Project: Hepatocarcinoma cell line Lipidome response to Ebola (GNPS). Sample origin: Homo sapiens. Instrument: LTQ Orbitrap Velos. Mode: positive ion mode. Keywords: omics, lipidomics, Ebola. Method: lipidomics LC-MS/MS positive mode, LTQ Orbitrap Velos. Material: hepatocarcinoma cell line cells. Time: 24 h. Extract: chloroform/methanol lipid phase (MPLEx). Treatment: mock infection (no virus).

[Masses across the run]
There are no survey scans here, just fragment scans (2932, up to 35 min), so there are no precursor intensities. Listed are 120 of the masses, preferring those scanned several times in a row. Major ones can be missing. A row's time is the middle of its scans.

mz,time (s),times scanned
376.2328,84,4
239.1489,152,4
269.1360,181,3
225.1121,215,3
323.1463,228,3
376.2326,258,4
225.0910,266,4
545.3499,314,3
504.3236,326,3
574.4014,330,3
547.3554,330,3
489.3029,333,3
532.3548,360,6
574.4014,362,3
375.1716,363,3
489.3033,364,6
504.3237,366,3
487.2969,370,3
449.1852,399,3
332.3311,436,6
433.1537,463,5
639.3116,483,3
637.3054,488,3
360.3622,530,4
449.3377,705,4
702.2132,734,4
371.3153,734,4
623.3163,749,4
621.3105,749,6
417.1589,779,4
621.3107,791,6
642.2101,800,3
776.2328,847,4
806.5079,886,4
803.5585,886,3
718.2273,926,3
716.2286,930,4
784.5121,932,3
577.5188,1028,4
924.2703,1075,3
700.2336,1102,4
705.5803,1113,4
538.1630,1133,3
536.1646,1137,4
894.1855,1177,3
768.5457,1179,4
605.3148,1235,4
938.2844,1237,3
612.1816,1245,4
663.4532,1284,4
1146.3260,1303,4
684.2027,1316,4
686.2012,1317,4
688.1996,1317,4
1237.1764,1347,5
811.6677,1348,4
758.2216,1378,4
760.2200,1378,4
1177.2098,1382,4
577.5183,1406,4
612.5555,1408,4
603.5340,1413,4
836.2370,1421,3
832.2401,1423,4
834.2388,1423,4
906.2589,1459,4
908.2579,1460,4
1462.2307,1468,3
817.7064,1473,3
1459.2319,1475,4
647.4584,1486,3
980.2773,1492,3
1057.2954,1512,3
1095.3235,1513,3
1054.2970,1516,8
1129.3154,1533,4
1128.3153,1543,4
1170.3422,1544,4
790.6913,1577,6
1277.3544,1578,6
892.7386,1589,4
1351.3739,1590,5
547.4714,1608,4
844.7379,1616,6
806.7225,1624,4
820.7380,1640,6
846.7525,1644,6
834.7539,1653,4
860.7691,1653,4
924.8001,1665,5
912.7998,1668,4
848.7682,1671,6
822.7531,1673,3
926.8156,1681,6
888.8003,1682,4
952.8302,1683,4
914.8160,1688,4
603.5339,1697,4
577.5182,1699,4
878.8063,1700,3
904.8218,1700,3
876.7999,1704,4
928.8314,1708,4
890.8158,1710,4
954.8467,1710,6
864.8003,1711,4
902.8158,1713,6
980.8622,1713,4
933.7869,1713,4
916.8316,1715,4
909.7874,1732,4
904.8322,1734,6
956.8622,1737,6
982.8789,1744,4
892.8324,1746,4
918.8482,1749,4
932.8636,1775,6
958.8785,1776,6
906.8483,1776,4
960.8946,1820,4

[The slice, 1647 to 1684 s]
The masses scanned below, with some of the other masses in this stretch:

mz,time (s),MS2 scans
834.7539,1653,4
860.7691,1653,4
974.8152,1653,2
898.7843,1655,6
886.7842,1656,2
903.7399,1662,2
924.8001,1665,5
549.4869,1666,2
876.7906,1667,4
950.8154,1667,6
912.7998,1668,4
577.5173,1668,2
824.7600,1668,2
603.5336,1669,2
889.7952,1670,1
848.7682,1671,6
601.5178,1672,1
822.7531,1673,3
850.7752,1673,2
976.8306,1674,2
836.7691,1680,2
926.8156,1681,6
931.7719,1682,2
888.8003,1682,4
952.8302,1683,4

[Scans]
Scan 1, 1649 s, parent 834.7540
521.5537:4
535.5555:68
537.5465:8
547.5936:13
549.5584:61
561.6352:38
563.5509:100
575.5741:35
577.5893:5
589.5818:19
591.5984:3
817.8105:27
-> Ion formula C52H100NO6+; adduct and structure open. A better scan would help confirm this.

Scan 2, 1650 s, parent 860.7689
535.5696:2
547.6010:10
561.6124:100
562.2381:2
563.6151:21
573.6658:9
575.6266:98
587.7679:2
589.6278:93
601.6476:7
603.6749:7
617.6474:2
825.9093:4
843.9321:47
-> Tentative composition C54H102NO6+. A better scan would help confirm this.

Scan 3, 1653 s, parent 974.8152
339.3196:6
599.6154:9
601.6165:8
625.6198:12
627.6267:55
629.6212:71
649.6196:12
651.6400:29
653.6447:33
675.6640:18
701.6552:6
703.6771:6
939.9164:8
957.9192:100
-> Ion formula C63H108NO6+; adduct and structure open.

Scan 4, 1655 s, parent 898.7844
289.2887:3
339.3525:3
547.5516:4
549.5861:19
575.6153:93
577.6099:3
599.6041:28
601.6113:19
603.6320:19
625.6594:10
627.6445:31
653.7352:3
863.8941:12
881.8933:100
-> Tentative composition C57H104NO6+.

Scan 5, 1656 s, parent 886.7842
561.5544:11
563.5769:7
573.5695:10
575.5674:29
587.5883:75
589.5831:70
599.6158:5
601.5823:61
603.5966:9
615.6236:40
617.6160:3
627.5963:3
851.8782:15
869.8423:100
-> Tentative composition C56H104NO6+.

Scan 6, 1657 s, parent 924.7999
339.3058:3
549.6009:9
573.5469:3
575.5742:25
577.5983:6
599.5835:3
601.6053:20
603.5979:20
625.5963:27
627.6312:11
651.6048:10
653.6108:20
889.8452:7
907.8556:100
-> Tentative composition C59H106NO6+.

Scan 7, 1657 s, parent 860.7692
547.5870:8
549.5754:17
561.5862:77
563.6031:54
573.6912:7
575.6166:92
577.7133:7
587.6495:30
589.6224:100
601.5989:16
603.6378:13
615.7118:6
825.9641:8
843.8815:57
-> Tentative composition C54H102NO6+. A better scan would help confirm this.

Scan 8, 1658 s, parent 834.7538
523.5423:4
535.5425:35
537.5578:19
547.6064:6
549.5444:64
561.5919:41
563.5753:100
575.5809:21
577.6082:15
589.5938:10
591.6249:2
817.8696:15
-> Ion formula C52H100NO6+; adduct and structure open. A better scan would help confirm this.

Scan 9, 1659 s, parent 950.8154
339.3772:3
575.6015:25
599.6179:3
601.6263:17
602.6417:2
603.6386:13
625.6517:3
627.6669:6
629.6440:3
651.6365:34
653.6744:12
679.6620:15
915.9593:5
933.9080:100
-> Tentative composition C61H108NO6+.

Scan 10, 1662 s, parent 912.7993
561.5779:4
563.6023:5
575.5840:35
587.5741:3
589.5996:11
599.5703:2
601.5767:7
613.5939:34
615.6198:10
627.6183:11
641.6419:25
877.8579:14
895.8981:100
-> Tentative composition C58H106NO6+.

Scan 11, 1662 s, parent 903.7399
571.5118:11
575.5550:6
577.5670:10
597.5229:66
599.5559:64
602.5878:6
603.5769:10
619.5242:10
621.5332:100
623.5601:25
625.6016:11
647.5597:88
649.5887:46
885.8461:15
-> Ion formula C57H100NaO6+; adduct and structure open. Confidence 0.94. Likely class: Glycerolipids. A better scan would help confirm this.

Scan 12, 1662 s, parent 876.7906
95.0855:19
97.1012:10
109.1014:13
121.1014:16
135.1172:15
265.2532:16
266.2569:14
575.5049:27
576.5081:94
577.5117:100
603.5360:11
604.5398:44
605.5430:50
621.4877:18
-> Tentative composition C55H104NO6+. The selected precursor is its M+2 isotope peak.

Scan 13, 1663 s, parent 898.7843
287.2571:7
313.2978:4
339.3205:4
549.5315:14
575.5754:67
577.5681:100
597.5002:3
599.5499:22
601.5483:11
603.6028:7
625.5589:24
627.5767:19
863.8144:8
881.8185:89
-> Ion formula C57H104NO6+; adduct and structure open.

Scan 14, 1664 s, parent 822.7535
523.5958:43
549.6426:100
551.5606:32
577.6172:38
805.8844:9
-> Tentative composition C51H100NO6+. A better scan would help confirm this.

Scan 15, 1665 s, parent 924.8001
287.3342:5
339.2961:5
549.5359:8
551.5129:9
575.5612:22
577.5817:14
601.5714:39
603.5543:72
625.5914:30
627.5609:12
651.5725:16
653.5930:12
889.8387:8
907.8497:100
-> Tentative composition C59H106NO6+. Confidence 0.88. Likely class: Glycerolipids.

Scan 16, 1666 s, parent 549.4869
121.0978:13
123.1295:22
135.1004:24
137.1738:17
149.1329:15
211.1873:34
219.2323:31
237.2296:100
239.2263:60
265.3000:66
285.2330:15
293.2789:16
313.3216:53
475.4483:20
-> Ion formula C35H65O4+; adduct and structure open. A better scan would help confirm this.

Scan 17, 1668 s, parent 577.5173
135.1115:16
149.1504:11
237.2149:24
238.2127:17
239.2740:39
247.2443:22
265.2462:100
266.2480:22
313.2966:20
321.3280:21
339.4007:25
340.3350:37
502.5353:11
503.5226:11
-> Tentative composition C37H69O4+. A better scan would help confirm this.

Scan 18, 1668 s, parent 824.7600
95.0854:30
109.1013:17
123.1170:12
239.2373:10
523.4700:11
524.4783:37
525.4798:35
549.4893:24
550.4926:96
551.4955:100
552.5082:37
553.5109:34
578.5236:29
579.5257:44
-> Tentative composition C51H100NO6+. The selected precursor is its M+2 isotope peak.

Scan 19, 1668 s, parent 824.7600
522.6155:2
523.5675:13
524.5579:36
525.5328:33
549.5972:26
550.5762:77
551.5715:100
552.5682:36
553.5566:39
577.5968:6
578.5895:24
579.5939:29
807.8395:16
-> Tentative composition C51H100NO6+. The selected precursor is its M+2 isotope peak.

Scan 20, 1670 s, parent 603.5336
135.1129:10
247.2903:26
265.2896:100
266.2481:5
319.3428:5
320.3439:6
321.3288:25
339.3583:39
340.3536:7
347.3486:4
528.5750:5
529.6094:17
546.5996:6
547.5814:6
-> Tentative composition C39H71O4+.

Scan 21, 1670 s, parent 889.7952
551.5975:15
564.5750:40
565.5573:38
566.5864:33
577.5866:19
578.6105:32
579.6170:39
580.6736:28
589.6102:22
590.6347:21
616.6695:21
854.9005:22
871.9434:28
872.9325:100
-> Ion formula C55H105N2O6+; adduct and structure open. Another ion of the same compound would help confirm this.

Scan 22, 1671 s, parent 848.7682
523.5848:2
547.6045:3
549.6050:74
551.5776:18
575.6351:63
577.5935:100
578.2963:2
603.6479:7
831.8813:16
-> Ion formula C53H102NO6+; adduct and structure open. Confidence 0.94. Likely class: Glycerolipids. A better scan would help confirm this.

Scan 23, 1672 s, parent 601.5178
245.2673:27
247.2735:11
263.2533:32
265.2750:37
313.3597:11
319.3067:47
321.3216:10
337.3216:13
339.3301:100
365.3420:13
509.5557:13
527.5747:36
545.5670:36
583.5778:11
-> Tentative composition C39H69O4+. Much of the strong signal is not assigned to this ion.

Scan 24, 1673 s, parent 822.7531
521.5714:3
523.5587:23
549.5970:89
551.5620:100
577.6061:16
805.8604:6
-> Ion formula C51H100NO6+; adduct and structure open. A better scan would help confirm this.

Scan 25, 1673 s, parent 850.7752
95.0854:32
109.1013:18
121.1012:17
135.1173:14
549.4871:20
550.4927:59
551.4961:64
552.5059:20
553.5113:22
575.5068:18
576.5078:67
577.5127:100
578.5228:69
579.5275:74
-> Tentative composition C53H102NO6+. The selected precursor is its M+2 isotope peak.

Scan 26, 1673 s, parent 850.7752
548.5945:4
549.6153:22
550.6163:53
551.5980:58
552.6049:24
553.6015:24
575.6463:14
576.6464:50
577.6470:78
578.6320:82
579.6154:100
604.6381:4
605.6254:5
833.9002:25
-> Tentative composition C53H102NO6+. The selected precursor is its M+2 isotope peak.

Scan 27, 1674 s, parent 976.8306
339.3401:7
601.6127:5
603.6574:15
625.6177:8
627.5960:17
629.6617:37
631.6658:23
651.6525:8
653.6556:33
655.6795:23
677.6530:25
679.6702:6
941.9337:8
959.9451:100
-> Tentative composition C63H110NO6+.

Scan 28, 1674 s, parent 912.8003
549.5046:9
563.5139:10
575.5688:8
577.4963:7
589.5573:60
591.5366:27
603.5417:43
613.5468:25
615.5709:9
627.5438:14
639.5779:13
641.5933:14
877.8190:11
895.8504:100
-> Ion formula C58H106NO6+; adduct and structure open.

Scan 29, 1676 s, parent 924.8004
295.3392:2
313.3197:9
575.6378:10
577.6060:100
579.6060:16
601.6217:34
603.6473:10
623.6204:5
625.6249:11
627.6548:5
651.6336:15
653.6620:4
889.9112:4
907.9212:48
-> Tentative composition C59H106NO6+.

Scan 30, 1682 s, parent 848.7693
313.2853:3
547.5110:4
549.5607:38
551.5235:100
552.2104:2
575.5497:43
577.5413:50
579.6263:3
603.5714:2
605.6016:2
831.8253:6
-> Ion formula C53H102NO6+; adduct and structure open. A better scan would help confirm this.

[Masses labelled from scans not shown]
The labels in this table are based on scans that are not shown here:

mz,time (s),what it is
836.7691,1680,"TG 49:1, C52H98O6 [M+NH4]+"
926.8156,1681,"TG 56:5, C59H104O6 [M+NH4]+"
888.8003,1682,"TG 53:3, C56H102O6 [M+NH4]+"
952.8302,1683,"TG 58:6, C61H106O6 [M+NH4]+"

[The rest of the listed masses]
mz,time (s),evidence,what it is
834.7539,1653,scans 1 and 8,probably C52H100NO6+
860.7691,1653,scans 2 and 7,tentatively C54H102NO6+
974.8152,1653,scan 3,probably C63H108NO6+
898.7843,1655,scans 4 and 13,tentatively C57H104NO6+
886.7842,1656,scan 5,tentatively C56H104NO6+
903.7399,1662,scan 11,probably C57H100NaO6+
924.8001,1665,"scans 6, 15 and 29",tentatively C59H106NO6+
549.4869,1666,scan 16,probably C35H65O4+
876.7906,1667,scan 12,perhaps an isotope peak of C55H104NO6+
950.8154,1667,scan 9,tentatively C61H108NO6+
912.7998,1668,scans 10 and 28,tentatively C58H106NO6+
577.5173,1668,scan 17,tentatively C37H69O4+
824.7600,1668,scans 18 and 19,perhaps an isotope peak of C51H100NO6+
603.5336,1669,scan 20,tentatively C39H71O4+
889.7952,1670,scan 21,probably C55H105N2O6+
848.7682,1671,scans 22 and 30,probably C53H102NO6+
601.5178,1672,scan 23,tentatively C39H69O4+ (the spectrum may be mixed)
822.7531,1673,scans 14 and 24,tentatively C51H100NO6+
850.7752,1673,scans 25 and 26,perhaps an isotope peak of C53H102NO6+
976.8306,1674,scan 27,tentatively C63H110NO6+
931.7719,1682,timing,probably [M+Na]+ of the molecule that gives 926.8156 (TG 56:5)

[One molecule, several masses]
- At 1681 s, 2 masses probably come from one molecule, TG 56:5 (C59H104O6): 926.8156 [M+NH4]+ and 931.7719 [M+Na]+.